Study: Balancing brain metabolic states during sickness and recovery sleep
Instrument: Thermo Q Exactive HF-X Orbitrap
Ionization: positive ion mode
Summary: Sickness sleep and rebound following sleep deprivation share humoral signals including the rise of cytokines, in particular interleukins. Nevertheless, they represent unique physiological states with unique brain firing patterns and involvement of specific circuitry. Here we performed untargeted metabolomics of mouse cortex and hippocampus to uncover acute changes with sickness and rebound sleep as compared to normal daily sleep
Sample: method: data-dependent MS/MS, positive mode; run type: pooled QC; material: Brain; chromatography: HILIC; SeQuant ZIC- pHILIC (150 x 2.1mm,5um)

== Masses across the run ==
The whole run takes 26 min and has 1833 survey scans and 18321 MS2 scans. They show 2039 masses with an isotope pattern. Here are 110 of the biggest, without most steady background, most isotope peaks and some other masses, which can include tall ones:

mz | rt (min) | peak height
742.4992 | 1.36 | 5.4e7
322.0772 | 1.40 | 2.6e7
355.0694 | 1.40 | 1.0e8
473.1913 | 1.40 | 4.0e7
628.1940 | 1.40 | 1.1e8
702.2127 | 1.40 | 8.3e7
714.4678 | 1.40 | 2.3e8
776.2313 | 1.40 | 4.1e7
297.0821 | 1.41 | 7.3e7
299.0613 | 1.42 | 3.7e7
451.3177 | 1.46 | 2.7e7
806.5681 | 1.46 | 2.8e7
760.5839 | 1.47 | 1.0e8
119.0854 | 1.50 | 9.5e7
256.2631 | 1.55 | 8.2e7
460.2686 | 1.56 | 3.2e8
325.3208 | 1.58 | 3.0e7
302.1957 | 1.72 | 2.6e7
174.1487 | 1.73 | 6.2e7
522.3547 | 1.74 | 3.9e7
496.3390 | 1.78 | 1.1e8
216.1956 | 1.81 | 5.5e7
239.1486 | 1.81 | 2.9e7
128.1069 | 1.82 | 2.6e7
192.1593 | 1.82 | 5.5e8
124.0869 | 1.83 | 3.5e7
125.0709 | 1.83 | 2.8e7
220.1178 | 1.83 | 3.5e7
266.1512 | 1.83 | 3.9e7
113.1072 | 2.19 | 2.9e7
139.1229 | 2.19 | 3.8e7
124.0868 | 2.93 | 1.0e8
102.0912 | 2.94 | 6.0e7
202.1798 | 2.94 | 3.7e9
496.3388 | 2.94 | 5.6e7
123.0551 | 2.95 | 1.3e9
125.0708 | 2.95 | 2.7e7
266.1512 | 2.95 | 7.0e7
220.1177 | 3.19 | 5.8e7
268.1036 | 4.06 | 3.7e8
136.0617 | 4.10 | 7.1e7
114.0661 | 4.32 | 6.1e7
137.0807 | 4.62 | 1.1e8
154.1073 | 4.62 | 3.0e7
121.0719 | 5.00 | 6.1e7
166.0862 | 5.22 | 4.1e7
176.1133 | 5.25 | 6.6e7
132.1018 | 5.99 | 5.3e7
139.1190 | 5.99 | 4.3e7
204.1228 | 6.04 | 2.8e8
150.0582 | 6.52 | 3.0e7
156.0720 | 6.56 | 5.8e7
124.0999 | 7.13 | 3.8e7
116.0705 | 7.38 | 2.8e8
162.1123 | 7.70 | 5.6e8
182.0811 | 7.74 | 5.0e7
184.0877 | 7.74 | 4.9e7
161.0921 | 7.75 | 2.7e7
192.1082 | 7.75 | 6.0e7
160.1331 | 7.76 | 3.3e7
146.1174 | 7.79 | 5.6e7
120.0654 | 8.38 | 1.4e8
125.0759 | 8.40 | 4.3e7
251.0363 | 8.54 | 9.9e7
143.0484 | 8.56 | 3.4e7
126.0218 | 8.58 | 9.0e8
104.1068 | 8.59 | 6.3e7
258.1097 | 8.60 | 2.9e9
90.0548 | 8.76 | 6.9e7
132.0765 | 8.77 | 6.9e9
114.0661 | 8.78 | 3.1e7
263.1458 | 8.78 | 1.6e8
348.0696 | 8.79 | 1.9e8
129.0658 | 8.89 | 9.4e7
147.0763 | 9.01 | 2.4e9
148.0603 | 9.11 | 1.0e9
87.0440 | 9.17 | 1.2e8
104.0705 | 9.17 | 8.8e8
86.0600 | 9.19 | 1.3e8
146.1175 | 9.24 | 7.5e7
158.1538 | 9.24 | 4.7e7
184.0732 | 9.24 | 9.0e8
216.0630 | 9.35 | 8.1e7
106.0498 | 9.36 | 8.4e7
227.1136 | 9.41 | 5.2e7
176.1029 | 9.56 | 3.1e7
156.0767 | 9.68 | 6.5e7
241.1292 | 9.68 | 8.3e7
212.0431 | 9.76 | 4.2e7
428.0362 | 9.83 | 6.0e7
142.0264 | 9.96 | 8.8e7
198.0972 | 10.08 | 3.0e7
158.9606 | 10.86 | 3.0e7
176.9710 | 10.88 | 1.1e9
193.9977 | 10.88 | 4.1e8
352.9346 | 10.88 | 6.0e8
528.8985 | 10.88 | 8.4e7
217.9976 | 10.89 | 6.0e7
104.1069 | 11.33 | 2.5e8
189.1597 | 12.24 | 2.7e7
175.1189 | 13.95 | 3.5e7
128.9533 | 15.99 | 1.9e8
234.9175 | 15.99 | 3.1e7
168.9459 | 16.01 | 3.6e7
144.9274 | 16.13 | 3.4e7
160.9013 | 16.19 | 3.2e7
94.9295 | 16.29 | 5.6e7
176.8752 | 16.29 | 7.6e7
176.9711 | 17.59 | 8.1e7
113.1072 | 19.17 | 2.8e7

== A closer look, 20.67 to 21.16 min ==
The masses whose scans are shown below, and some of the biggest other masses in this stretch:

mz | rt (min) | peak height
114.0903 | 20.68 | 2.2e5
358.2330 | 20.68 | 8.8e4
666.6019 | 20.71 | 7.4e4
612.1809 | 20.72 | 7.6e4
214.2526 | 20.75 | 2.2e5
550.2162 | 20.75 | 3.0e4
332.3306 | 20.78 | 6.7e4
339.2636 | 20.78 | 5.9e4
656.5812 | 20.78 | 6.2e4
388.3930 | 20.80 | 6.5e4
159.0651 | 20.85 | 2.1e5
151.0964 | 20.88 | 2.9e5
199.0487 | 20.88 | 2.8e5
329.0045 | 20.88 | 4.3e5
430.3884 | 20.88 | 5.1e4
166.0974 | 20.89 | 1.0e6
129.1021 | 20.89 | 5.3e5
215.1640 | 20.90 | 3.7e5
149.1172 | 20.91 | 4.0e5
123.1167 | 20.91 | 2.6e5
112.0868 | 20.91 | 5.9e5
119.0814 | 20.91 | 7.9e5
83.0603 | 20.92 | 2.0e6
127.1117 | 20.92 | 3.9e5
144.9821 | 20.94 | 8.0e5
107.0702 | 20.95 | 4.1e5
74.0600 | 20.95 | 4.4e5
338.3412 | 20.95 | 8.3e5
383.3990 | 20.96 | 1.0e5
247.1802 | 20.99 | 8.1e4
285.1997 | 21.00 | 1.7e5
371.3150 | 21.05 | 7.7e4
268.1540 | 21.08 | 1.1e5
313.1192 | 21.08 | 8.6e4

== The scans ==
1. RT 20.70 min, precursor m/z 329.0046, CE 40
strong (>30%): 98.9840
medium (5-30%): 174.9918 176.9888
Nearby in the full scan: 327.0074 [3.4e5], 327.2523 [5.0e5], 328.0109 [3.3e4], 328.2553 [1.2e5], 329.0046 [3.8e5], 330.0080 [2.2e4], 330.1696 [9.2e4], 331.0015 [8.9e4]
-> Formula only (level 4): C6H10N4O8P2, [M+H]+.
Assigned peaks:
98.9840 H4O4P+
174.9918 C2H9O5P2+

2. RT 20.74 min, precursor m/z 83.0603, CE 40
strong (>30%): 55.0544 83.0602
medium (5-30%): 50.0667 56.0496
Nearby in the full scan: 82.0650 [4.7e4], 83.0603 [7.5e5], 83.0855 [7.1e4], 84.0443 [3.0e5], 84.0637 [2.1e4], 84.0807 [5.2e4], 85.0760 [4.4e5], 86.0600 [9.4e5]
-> Likely formula C4H6N2 ([M+H]+, ion C4H7N2+).

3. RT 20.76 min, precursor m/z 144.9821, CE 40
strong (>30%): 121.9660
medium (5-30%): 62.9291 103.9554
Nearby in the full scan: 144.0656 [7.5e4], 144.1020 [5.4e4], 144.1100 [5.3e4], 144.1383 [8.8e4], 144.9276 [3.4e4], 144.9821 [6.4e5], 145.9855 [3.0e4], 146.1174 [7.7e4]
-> Reads as inorganic or metal-containing ion.

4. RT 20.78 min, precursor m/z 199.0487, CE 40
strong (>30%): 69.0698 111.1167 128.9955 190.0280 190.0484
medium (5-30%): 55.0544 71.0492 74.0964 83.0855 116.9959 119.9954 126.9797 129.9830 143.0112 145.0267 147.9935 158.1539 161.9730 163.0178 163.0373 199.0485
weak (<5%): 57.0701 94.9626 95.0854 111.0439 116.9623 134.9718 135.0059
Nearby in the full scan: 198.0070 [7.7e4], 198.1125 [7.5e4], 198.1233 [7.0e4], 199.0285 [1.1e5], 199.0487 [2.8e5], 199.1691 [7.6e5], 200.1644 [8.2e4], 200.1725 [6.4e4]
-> No formula scored well. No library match. The spectrum may be mixed.

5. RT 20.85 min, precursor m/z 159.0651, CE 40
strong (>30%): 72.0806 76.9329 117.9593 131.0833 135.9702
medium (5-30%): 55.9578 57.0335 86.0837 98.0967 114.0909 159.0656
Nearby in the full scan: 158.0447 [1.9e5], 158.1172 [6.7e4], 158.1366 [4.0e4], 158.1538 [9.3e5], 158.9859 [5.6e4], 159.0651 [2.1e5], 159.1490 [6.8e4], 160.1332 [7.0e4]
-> Ion formula probably C7H11O4+. May be an in-source fragment. Much of the strong signal is not assigned to this ion. The spectrum may be mixed.

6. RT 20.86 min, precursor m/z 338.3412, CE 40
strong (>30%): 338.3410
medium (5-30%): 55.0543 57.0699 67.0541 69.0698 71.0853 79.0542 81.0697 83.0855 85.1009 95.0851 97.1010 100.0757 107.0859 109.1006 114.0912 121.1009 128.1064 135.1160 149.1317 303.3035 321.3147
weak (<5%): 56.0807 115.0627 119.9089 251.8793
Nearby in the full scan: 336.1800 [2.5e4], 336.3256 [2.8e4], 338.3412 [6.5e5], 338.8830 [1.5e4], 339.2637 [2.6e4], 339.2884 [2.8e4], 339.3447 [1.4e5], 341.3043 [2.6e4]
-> [M+H]+ of C22H43NO. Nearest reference: FA 22:1 amide; the fit is partial. Double-bond position and branching are not determined. Compound class: fatty acid amide.
Assigned peaks:
55.0543 C4H7+
57.0699 C4H9+
69.0698 C5H9+
71.0853 C5H11+
81.0697 C6H9+
83.0855 C6H11+
95.0851 C7H11+
97.1010 C7H13+
100.0757 C5H10NO+
107.0859 C8H11+
109.1006 C8H13+
114.0912 C6H12NO+
121.1009 C9H13+
135.1160 C10H15+
149.1317 C11H17+
303.3035 C22H39+ (loss of H2O + NH3)
321.3147 C22H41O+ (loss of NH3)
338.3410 C22H44NO+ (precursor)

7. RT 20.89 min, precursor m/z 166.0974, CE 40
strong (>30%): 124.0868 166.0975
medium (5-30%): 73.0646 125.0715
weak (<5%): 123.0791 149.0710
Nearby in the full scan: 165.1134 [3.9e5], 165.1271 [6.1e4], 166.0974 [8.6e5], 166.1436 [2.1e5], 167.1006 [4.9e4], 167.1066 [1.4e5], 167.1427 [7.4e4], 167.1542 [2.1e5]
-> The ion is C8H12N3O+. Class: Organonitrogen compounds.
Assigned peaks:
73.0646 C4H9O+ (loss of C4H3N3)
124.0868 C6H10N3+ (loss of C2H2O)
125.0715 C6H9N2O+ (loss of C2H3N)
149.0710 C8H9N2O+ (loss of NH3)
166.0975 C8H12N3O+ (precursor)

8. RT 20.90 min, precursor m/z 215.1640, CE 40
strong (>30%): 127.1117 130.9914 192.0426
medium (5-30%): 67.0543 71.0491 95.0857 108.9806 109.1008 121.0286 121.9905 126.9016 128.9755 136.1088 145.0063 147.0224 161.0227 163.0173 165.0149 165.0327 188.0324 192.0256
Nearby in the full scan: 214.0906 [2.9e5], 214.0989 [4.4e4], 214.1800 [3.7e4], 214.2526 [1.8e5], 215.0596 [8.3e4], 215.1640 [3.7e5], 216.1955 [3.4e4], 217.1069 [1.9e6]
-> Ion formula probably C12H23O3+. Much of the strong signal is not assigned to this ion.

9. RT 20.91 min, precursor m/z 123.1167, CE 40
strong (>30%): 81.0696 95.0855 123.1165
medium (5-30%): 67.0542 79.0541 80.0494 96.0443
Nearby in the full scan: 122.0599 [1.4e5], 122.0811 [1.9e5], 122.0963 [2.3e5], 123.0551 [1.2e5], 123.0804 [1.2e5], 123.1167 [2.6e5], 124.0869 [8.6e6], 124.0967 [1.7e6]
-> The ion is C9H15+.
Assigned peaks:
67.0542 C5H7+ (loss of C4H8)
79.0541 C6H7+ (loss of C3H8)
81.0696 C6H9+ (loss of C3H6)
95.0855 C7H11+ (loss of C2H4)
123.1165 C9H15+ (precursor)

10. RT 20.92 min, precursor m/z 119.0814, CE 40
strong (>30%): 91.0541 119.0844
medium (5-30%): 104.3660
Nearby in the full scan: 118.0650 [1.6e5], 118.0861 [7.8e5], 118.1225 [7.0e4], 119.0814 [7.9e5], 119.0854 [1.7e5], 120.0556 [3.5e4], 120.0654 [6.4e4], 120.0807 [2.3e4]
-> The ion is C4H11N2O2+. This ion alone may not settle the call. Much of the strong signal is not assigned to this ion.

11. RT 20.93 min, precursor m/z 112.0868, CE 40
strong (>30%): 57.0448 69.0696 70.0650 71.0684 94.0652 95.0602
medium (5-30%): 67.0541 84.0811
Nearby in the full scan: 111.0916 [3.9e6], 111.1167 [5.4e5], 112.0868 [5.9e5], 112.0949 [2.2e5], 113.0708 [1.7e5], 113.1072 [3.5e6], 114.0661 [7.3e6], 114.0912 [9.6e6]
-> Neutral losses: NH3 to 95.0602. Fragments with one fitting formula: 95.0602 C5H7N2+, 84.0811 C5H10N+, 70.0650 C4H8N+, 69.0696 C5H9+, 67.0541 C5H7+, 57.0448 C2H5N2+. Often a marker: 84.0811 (lysine or pipecolate immonium), 70.0650 (proline immonium); isomers are possible. No formula scored well. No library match. The spectrum may be mixed.

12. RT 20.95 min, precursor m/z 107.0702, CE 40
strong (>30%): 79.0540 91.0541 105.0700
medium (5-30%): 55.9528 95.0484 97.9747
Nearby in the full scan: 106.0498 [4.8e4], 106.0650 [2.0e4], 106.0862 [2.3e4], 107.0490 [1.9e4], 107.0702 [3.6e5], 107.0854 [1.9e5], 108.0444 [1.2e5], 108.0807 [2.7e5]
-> The ion is C4H11O3+. A better scan would help confirm this. Much of the strong signal is not assigned to this ion.

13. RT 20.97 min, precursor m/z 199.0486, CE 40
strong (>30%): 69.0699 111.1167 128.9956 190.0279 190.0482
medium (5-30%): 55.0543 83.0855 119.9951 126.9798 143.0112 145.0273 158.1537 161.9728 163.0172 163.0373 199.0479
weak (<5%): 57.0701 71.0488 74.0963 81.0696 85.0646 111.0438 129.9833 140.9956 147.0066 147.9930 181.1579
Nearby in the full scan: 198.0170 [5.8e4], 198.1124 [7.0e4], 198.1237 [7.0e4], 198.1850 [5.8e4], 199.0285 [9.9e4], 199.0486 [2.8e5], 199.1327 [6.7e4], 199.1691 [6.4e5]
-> No formula scored well. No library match. The spectrum may be mixed.

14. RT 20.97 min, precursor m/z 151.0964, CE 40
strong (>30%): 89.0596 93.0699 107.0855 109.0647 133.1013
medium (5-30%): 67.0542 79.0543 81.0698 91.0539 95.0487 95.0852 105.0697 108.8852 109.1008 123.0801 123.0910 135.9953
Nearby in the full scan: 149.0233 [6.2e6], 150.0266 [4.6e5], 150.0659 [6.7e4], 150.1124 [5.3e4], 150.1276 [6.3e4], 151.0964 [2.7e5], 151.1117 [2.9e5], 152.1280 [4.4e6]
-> Likely formula C6H14O4 ([M+H]+, ion C6H15O4+). Much of the strong signal is not assigned to this ion. The spectrum may be mixed.

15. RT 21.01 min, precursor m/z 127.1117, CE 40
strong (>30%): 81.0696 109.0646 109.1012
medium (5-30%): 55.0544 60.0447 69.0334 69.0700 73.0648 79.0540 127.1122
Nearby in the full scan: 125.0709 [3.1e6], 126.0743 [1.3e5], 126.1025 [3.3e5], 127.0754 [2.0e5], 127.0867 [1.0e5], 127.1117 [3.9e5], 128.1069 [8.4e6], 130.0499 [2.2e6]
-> The ion is C8H15O+. May be an in-source fragment.
Assigned peaks:
55.0544 C4H7+ (loss of C4H8O)
69.0334 C4H5O+ (loss of C4H10)
69.0700 C5H9+ (loss of C3H6O)
73.0648 C4H9O+ (loss of C4H6)
79.0540 C6H7+
81.0696 C6H9+ (loss of C2H6O)
109.1012 C8H13+ (loss of H2O)
127.1122 C8H15O+ (precursor)

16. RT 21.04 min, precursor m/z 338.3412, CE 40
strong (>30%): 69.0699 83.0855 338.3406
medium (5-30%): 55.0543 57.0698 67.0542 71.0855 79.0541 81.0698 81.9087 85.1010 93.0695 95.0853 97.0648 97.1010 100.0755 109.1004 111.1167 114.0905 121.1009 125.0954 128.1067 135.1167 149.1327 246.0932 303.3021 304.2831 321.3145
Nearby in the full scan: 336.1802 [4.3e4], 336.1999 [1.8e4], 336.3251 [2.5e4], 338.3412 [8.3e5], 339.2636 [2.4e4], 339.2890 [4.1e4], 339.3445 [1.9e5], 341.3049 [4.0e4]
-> Tentative: FA 22:1 amide (C22H43NO, [M+H]+). Class: fatty acid amide.
Assigned peaks:
55.0543 C4H7+
57.0698 C4H9+
67.0542 C5H7+
69.0699 C5H9+
71.0855 C5H11+
79.0541 C6H7+
81.0698 C6H9+
83.0855 C6H11+
85.1010 C6H13+
93.0695 C7H9+
95.0853 C7H11+
97.0648 C6H9O+
97.1010 C7H13+
100.0755 C5H10NO+
109.1004 C8H13+
111.1167 C8H15+
114.0905 C6H12NO+
121.1009 C9H13+
125.0954 C8H13O+
128.1067 C7H14NO+
135.1167 C10H15+
149.1327 C11H17+
321.3145 C22H41O+ (loss of NH3)
338.3406 C22H44NO+ (precursor)

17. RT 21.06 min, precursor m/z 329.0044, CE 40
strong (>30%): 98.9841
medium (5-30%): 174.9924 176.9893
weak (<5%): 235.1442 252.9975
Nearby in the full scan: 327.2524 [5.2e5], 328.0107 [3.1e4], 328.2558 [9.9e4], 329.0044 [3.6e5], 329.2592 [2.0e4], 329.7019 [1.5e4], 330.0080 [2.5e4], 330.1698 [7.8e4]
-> Tentative formulas, best first: C6H11N4O8P2+, score 0.88. Top candidate: [M+H]+ of C6H10N4O8P2. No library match.

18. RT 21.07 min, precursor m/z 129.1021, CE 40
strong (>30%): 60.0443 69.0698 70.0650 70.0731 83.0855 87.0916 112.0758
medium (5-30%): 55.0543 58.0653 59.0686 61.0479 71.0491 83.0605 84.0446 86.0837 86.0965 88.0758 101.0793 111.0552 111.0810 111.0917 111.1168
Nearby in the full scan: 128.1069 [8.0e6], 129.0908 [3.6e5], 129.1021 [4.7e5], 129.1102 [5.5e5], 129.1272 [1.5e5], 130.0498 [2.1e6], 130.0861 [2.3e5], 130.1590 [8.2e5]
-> Neutral losses: NH3 to 112.0758, C2H2O to 87.0916. Fragments with one fitting formula: 112.0758 C6H10NO+, 111.0917 C6H11N2+, 88.0758 C4H10NO+, 87.0916 C4H11N2+, 86.0965 C5H12N+, 84.0446 C4H6NO+, 83.0855 C6H11+, 83.0605 C4H7N2+, 71.0491 C4H7O+, 70.0650 C4H8N+, 69.0698 C5H9+, 60.0443 C2H6NO+, 58.0653 C3H8N+, 55.0543 C4H7+. Often a marker: 84.0446 (glutamate or glutamine fragment), 70.0650 (proline immonium); isomers are possible. No formula scored well. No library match. The spectrum may be mixed.

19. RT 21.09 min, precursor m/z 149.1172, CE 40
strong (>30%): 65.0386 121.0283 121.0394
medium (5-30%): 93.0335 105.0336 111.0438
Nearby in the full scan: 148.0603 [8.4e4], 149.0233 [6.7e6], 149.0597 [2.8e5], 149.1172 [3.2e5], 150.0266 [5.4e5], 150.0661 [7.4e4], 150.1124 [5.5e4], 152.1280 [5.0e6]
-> Ion formula probably C7H17O3+. The spectrum may be mixed.

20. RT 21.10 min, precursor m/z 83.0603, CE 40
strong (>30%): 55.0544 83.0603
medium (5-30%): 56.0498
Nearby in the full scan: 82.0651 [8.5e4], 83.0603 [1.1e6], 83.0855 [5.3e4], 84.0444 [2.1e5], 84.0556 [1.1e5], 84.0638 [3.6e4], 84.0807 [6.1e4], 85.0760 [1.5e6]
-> Likely formula C4H6N2 ([M+H]+, ion C4H7N2+).

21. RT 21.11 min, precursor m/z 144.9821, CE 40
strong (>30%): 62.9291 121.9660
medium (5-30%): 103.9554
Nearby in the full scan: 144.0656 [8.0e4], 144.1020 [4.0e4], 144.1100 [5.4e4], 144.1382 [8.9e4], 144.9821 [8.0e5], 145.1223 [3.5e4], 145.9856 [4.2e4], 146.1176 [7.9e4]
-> Reads as inorganic or metal-containing ion.

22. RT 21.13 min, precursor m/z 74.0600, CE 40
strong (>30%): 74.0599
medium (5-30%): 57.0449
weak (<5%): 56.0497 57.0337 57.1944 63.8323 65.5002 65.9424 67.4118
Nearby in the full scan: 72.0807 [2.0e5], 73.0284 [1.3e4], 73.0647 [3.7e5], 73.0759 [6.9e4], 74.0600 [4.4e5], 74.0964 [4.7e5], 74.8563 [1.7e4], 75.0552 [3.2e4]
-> Likely formula C3H7NO ([M+H]+, ion C3H8NO+). The spectrum may be mixed.

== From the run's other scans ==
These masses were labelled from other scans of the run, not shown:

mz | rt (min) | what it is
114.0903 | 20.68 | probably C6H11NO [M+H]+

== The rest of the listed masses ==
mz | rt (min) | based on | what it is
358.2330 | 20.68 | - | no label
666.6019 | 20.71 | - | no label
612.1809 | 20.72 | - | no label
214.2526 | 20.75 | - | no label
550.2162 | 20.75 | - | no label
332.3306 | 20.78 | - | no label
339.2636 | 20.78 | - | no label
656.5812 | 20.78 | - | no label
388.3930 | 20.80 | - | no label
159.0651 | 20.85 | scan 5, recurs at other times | tentatively C7H11O4+ (the spectrum may be mixed) (perhaps background, or a peak's tail)
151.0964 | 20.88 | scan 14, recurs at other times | probably C6H14O4 [M+H]+ (the spectrum may be mixed) (perhaps background, or a peak's tail)
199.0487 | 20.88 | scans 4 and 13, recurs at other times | no label (perhaps background, or a peak's tail)
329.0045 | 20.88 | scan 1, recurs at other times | probably C6H10N4O8P2 [M+H]+ (perhaps background, or a peak's tail)
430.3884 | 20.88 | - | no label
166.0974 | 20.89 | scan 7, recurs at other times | C8H12N3O+ (perhaps background, or a peak's tail)
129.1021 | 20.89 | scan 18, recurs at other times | no label (perhaps background, or a peak's tail)
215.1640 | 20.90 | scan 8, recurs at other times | tentatively C12H23O3+ (the spectrum may be mixed) (perhaps background, or a peak's tail)
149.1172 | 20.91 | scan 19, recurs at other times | tentatively C7H17O3+ (the spectrum may be mixed) (perhaps background, or a peak's tail)
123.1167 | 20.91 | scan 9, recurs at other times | C9H15+ (perhaps background, or a peak's tail)
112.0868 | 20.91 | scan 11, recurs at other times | no label (perhaps background, or a peak's tail)
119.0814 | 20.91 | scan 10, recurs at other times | probably C4H11N2O2+ (the spectrum may be mixed) (perhaps background, or a peak's tail)
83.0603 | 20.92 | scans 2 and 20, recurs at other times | probably C4H6N2 [M+H]+ (perhaps background, or a peak's tail)
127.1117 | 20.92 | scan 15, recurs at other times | C8H15O+ (perhaps background, or a peak's tail)
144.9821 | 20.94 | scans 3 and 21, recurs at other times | probably an inorganic or metal-containing ion (perhaps background, or a peak's tail)
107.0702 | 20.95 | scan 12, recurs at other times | probably C4H11O3+ (the spectrum may be mixed) (perhaps background, or a peak's tail)
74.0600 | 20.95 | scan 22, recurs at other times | probably C3H7NO [M+H]+ (the spectrum may be mixed) (perhaps background, or a peak's tail)
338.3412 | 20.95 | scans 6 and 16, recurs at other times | tentatively FA 22:1 amide or an isomer, C22H43NO [M+H]+, usually a lab contaminant (perhaps background, or a peak's tail)
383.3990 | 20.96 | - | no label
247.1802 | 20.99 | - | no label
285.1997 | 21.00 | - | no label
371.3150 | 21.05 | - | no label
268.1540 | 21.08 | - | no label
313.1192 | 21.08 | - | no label